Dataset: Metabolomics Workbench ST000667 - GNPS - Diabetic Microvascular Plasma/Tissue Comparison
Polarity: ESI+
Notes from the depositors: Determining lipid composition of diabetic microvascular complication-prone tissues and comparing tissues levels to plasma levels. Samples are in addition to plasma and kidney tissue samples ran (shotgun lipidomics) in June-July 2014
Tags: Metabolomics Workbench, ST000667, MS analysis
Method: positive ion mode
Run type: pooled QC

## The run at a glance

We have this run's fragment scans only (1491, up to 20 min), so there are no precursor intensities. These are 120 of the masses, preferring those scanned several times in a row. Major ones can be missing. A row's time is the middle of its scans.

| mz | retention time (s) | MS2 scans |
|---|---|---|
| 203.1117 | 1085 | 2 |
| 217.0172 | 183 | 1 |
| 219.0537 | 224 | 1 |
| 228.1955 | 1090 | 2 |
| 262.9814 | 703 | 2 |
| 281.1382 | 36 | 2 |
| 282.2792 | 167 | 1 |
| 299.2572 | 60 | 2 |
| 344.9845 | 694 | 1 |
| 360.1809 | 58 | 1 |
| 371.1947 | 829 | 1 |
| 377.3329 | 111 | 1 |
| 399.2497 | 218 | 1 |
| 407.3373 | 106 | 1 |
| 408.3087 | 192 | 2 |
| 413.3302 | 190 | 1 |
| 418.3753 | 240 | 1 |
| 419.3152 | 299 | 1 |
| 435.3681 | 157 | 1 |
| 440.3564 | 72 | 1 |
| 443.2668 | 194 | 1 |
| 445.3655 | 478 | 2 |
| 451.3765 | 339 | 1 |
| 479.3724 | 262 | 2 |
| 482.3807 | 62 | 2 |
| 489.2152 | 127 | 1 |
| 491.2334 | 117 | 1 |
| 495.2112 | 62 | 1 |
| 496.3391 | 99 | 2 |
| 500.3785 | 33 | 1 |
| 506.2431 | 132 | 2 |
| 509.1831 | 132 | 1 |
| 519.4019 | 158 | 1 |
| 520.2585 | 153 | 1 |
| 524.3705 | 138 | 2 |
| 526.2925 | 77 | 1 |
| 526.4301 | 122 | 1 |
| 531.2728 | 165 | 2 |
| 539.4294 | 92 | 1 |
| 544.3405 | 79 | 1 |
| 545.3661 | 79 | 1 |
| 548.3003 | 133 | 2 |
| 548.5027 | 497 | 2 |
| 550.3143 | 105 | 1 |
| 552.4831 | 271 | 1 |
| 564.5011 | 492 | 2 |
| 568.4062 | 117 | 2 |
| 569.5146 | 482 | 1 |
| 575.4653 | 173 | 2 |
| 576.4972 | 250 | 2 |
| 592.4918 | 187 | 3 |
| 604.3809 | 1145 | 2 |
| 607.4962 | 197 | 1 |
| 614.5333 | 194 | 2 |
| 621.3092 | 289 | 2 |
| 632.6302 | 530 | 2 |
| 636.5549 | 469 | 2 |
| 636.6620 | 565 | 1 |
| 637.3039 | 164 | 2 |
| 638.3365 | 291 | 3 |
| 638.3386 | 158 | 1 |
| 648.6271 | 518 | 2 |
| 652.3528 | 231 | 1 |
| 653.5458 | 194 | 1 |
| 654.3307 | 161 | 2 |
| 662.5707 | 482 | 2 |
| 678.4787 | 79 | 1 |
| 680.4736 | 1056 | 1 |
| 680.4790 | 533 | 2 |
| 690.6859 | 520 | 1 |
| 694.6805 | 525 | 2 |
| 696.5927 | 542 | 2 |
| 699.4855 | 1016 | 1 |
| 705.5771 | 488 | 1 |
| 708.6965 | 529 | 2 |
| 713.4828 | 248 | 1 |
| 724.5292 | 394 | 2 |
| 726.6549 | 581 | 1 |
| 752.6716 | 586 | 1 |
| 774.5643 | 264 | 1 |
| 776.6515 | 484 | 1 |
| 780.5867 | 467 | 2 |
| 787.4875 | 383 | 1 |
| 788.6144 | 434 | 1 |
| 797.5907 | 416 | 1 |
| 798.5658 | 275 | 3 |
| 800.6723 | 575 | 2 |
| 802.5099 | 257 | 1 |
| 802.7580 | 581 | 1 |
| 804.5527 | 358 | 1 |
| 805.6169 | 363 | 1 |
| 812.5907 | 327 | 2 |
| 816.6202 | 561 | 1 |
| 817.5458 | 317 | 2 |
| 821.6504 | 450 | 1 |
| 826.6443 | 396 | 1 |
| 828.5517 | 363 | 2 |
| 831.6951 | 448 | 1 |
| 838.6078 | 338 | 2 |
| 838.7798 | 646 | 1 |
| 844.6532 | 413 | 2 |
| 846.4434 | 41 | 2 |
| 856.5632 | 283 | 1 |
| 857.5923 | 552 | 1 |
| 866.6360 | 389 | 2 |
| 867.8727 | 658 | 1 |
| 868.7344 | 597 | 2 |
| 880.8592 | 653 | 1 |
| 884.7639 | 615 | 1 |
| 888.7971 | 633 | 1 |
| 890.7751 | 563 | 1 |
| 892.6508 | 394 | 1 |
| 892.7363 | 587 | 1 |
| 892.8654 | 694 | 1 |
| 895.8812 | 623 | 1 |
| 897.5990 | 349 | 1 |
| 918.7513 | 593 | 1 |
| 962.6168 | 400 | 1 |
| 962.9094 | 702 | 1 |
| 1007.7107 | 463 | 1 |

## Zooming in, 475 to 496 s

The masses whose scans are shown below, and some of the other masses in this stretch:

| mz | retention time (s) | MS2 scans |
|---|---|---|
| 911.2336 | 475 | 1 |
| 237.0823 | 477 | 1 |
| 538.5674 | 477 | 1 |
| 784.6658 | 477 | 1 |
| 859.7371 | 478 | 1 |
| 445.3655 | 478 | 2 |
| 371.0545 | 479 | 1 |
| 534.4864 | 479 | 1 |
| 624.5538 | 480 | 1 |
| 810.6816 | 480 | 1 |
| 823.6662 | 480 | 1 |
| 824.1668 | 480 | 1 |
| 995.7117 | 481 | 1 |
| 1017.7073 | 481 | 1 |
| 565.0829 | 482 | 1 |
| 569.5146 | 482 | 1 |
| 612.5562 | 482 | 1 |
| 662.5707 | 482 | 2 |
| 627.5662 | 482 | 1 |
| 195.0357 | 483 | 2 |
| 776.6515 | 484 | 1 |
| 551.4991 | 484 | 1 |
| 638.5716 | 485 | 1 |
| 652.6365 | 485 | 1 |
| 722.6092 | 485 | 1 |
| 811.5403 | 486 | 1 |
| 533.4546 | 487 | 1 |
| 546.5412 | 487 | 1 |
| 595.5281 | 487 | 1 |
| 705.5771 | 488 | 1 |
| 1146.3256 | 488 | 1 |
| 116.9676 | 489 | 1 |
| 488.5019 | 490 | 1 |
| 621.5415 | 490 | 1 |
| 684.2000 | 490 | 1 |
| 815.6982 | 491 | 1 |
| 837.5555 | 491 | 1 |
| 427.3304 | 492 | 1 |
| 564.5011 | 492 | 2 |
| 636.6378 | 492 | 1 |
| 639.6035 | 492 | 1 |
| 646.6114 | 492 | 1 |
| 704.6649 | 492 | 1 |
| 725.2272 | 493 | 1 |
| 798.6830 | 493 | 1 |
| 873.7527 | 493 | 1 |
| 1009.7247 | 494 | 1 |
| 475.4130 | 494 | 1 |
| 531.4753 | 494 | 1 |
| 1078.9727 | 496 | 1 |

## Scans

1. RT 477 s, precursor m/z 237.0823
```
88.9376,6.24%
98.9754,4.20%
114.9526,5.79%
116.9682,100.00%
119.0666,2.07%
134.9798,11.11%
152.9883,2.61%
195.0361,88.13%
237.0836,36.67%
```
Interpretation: Likely inorganic or metal-containing ion.

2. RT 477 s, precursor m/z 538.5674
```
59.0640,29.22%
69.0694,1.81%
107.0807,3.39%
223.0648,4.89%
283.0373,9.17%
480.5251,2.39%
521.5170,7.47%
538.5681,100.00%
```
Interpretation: Fragments with one fitting formula: 107.0807 C3H11N2O2+, 69.0694 C5H9+. No confident formula. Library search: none.

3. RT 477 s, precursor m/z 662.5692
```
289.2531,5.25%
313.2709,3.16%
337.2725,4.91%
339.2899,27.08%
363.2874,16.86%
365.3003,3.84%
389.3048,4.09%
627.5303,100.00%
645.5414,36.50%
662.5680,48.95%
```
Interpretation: Level 3: DG 18:1_20:3 | C41H72O5 | [M+NH4]+.
Assigned peaks: 662.5680 = precursor | 389.3048 = C25H41O3+ | 339.2899 = C21H39O3+ | 337.2725 = C21H37O3+ | 289.2531 = C20H33O+

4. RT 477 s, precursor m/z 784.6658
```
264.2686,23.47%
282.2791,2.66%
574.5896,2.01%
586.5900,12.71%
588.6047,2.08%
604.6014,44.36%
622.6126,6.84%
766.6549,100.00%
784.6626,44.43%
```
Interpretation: C46H90NO8+; most likely C46H89NO8 as [M+H]+. No structure assigned.
Assigned peaks: 784.6626 = precursor | 766.6549 = C46H88NO7+ (H2O lost) | 622.6126 = C40H80NO3+ (C6H10O5 lost) | 604.6014 = C40H78NO2+ (C6H12O6 lost) | 586.5900 = C40H76NO+ (C6H14O7 lost) | 264.2686 = C18H34N+

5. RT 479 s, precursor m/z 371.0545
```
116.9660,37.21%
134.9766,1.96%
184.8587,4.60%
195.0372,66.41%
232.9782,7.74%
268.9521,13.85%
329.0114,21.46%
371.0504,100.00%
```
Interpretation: Likely metal adduct ion.

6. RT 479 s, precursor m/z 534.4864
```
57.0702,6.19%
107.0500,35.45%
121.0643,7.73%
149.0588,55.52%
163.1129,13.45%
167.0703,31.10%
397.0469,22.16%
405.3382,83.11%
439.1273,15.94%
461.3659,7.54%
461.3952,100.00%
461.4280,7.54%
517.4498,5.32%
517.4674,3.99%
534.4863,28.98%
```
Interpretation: Fragments with one fitting formula: 163.1129 C11H15O+, 107.0500 C7H7O+, 57.0702 C4H9+. No confident formula. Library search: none.

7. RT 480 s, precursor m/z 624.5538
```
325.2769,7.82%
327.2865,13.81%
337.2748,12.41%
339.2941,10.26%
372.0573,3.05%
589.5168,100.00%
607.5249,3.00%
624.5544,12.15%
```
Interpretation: C38H74NO5+; most likely C38H70O5 as [M+NH4]+. No structure assigned.
Assigned peaks: 624.5544 = precursor | 589.5168 = C38H69O4+ (H2O + NH3 lost) | 339.2941 = C24H37N+• | 337.2748 = C21H37O3+

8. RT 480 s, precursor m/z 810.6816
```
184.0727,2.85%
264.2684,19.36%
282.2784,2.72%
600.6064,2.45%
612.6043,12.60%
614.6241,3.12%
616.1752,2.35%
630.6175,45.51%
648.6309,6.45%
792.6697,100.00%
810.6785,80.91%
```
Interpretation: A weak lead: HexCer 42:2;O2, C48H91NO8, [M+H]+.
Assigned peaks: 810.6785 = precursor | 792.6697 = C48H90NO7+ (H2O lost) | 648.6309 = C42H82NO3+ (C6H10O5 lost) | 630.6175 = C42H80NO2+ (C6H12O6 lost) | 264.2684 = C18H34N+

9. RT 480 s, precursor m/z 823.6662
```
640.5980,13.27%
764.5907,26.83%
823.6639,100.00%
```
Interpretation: Lipid SM 41:1;O2 (C46H93N2O6P, [M+Na]+); chains and positions are not fixed.
Assigned peaks: 823.6639 = precursor | 764.5907 = C43H84NNaO6P+ (C3H9N lost)

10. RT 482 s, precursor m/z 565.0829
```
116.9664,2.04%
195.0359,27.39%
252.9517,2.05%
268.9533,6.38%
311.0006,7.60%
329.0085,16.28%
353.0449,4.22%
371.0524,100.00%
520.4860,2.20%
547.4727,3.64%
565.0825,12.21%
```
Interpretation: Ranked ion formulas (unconfirmed): C19H28NaO14P2+, score 0.14. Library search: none.

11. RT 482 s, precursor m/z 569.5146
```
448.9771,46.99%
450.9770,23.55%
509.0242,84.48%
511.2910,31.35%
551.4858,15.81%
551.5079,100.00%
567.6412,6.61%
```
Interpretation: Tentative composition C35H69O5+.

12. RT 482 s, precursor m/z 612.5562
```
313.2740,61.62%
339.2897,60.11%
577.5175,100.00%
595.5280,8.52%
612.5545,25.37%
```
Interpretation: Lipid: DG 16:0_18:1 (C37H70O5, [M+NH4]+).
Assigned peaks: 612.5545 = precursor | 595.5280 = C37H71O5+ (NH3 lost) | 577.5175 = C37H69O4+ (H2O + NH3 lost) | 339.2897 = C21H39O3+ | 313.2740 = C19H37O3+

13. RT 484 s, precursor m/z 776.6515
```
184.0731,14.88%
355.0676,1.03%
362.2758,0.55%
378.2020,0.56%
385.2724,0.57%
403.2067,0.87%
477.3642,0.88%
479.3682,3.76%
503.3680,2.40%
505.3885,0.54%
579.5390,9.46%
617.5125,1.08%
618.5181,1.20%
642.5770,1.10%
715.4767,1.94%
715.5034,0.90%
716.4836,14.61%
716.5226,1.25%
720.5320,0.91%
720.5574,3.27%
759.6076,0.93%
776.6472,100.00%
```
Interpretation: ether phosphatidylcholine; PC O-36:0; C44H90NO7P; [M+H]+. Sum composition; the individual chains are not resolved.
Assigned peaks: 776.6472 = precursor | 579.5390 = C37H71O4+ | 184.0731 = C5H15NO4P+

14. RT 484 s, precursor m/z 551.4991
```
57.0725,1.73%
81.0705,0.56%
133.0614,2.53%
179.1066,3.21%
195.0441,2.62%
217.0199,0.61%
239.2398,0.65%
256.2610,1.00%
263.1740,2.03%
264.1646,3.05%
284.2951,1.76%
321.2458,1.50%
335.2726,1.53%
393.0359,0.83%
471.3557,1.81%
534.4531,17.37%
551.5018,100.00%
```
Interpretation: Tentative composition C35H67O4+. Another ion of the same compound would help confirm this.

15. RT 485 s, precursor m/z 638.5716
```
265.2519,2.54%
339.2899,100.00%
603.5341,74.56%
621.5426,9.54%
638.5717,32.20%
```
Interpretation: C39H76NO5+; most likely C39H72O5 as [M+NH4]+. No structure assigned.
Assigned peaks: 638.5717 = precursor | 621.5426 = C39H73O5+ (NH3 lost) | 603.5341 = C39H71O4+ (H2O + NH3 lost) | 339.2899 = C21H39O3+

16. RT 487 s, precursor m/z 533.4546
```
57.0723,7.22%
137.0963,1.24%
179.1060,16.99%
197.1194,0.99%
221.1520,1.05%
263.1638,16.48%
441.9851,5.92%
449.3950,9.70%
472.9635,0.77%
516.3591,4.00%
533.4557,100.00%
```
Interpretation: Tentative composition C34H61O4+. A better scan would help confirm this.
Assigned peaks: 533.4557 = precursor | 263.1638 = C16H23O3+ | 179.1060 = C11H15O2+ | 137.0963 = C9H13O+

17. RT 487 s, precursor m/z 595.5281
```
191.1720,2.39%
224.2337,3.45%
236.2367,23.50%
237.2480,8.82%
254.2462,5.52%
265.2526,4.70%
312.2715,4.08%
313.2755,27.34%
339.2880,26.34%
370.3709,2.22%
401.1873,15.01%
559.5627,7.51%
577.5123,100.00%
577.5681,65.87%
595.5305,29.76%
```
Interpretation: Appears at about the same time as scan 12, and the two masses fit one molecule, C37H70O5, as [M+NH4]+ there and [M+H]+ here. That would make the ion C37H71O5+.

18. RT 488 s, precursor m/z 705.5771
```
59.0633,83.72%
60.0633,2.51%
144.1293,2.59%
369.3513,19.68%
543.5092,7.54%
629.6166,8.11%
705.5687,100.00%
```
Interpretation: Tentative composition C42H82KO5+. Another ion of the same compound would help confirm this.

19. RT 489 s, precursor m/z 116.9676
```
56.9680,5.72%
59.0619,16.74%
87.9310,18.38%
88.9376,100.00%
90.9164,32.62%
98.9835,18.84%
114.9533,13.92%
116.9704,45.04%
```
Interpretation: Likely inorganic or metal-containing ion.

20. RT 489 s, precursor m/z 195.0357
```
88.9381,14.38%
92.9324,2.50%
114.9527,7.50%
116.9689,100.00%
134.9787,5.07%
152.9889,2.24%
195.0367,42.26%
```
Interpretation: Likely inorganic or metal-containing ion.

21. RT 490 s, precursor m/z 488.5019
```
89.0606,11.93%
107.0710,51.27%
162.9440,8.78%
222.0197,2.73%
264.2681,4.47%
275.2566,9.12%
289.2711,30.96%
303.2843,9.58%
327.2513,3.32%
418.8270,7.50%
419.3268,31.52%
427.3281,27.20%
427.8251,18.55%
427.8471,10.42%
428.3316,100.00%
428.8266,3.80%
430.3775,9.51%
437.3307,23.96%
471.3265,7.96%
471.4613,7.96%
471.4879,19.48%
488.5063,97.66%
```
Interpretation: Ion formula C30H66NO3+; adduct and structure open. A better scan would help confirm this.

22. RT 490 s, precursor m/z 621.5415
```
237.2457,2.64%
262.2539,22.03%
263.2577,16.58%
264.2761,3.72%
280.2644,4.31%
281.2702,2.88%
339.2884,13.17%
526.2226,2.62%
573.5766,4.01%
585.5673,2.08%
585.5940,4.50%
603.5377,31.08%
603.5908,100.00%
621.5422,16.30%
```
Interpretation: Elutes with scan 15, and the two masses fit one molecule, C39H72O5, as [M+NH4]+ there and [M+H]+ here. The ion is then C39H73O5+.

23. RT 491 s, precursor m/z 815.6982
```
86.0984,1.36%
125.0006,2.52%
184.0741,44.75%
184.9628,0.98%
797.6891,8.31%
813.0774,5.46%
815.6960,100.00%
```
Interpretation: [M+H]+ of SM 42:1;O2, C47H95N2O6P (rule-based lipid annotation).
Assigned peaks: 815.6960 = precursor | 797.6891 = C47H94N2O5P+ (H2O lost) | 184.0741 = C5H15NO4P+ | 125.0006 = C2H6O4P+

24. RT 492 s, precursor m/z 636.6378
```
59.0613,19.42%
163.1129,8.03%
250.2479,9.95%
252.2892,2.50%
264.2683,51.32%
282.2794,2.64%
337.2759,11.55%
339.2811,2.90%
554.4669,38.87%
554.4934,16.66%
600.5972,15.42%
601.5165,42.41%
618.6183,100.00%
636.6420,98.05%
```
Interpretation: Fragments with one fitting formula: 163.1129 C11H15O+, 59.0613 C2H7N2+. No confident formula. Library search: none.

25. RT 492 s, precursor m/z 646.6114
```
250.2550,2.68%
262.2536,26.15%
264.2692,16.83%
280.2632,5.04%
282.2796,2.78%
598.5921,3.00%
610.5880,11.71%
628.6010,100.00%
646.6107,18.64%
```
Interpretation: Ion formula C42H80NO3+; adduct and structure open.
Assigned peaks: 646.6107 = precursor | 628.6010 = C42H78NO2+ (H2O lost) | 280.2632 = C18H34NO+ | 264.2692 = C18H34N+ | 262.2536 = C18H32N+

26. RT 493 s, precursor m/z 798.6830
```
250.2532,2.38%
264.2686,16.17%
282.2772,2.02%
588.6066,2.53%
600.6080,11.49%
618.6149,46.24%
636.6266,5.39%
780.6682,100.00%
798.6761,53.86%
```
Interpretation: Level 4: C47H91NO8 | [M+H]+.
Assigned peaks: 798.6761 = precursor | 780.6682 = C47H90NO7+ (H2O lost) | 636.6266 = C41H82NO3+ (C6H10O5 lost) | 618.6149 = C45H78+• | 600.6080 = C41H78NO+ (C6H14O7 lost) | 264.2686 = C18H34N+

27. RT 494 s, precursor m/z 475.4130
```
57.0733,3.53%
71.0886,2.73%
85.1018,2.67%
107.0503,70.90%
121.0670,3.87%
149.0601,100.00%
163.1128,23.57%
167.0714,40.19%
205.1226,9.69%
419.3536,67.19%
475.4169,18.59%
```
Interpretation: [M+H]+ of C31H54O3; a weak lead is octadecyl 3-(3-tert-butyl-4-hydroxyphenyl)propanoate, CCCCCCCCCCCCCCCCCCOC(=O)CCc1ccc(O)c(C(C)(C)C)c1 or something close to it. Class: Fatty Acyls.
Assigned peaks: 475.4169 = precursor | 419.3536 = C27H47O3+ (C4H8 lost) | 205.1226 = C13H17O2+ | 167.0714 = C9H11O3+ | 163.1128 = C11H15O+ | 149.0601 = C9H9O2+ | 107.0503 = C7H7O+

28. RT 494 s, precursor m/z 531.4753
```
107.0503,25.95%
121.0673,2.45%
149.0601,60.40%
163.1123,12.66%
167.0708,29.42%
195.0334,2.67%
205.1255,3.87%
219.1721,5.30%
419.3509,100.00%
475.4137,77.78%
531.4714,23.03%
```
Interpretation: Likely Irganox 1076, CCCCCCCCCCCCCCCCCCOC(=O)CCc1cc(C(C)(C)C)c(O)c(C(C)(C)C)c1 or a close isomer (C35H62O3, [M+H]+).
Assigned peaks: 475.4137 = C31H55O3+ (C4H8 lost) | 419.3509 = C27H47O3+ (C8H16 lost) | 167.0708 = C9H11O3+ | 163.1123 = C11H15O+ | 149.0601 = C9H9O2+ | 107.0503 = C7H7O+

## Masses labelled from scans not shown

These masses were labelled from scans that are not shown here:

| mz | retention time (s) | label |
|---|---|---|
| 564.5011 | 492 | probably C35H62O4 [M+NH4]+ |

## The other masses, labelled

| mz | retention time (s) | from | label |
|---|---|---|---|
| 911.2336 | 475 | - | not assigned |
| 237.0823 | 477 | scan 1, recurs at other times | probably an inorganic or metal-containing ion (perhaps background, or a peak's tail) |
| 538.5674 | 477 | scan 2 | not assigned |
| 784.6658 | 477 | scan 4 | probably C46H89NO8 [M+H]+ |
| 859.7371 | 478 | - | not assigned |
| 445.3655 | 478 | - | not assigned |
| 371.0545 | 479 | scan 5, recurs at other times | probably a metal adduct ion (perhaps background, or a peak's tail) |
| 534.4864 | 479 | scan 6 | not assigned |
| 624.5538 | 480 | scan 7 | probably C38H70O5 [M+NH4]+ |
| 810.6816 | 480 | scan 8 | tentatively HexCer 42:2;O2, C48H91NO8 [M+H]+ |
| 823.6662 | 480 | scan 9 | SM 41:1;O2, C46H93N2O6P [M+Na]+ |
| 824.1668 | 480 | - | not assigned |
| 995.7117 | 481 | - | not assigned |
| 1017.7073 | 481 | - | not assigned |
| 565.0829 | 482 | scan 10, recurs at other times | not assigned (perhaps background, or a peak's tail) |
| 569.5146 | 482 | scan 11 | tentatively C35H69O5+ |
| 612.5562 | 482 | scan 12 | DG 16:0_18:1, C37H70O5 [M+NH4]+ |
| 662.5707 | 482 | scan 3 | DG 18:1_20:3, C41H72O5 [M+NH4]+ |
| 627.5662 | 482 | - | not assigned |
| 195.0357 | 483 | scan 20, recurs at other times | probably an inorganic or metal-containing ion (perhaps background, or a peak's tail) |
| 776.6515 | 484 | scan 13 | PC O-36:0, C44H90NO7P [M+H]+ |
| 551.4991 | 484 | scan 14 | tentatively C35H67O4+ |
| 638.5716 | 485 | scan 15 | probably C39H72O5 [M+NH4]+ |
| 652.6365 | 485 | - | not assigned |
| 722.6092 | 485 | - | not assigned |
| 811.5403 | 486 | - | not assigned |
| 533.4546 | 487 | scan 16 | tentatively C34H61O4+ |
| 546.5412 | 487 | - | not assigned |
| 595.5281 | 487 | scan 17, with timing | probably [M+H]+ of the molecule that gives 612.5562 (DG 16:0_18:1) |
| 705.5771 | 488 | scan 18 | tentatively C42H82KO5+ |
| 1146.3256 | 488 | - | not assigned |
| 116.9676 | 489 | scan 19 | probably an inorganic or metal-containing ion |
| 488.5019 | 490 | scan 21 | probably C30H66NO3+ |
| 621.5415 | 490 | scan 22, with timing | probably [M+H]+ of the molecule that gives 638.5716 (C39H72O5) |
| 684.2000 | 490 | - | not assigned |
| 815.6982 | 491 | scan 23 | SM 42:1;O2, C47H95N2O6P [M+H]+ |
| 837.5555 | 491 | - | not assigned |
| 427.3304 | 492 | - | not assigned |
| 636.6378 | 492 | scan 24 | not assigned |
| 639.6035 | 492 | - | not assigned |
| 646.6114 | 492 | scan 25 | C42H80NO3+ |
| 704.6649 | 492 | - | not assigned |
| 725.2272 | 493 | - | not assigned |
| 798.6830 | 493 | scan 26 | probably C47H91NO8 [M+H]+ |
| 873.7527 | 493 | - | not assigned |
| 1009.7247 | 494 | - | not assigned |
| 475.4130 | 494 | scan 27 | tentatively octadecyl 3-(3-tert-butyl-4-hydroxyphenyl)propanoate or an isomer, C31H54O3 [M+H]+, usually a lab contaminant |
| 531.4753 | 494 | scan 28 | likely Irganox 1076 or an isomer, C35H62O3 [M+H]+, usually a lab contaminant |
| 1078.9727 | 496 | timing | probably [2M+NH4]+ of the molecule that gives 531.4753 (likely Irganox 1076 or an isomer), usually a lab contaminant |

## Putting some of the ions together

- At 482 s, 2 masses probably come from one molecule, DG 16:0_18:1 (C37H70O5): 612.5562 [M+NH4]+ and 595.5281 [M+H]+.
- At 485 s, 2 masses probably come from one molecule, C39H72O5: 638.5716 [M+NH4]+ and 621.5415 [M+H]+.
- At 494 s, 2 masses probably come from one molecule, likely Irganox 1076 or an isomer (C35H62O3), usually a lab contaminant: 531.4753 [M+H]+ and 1078.9727 [2M+NH4]+.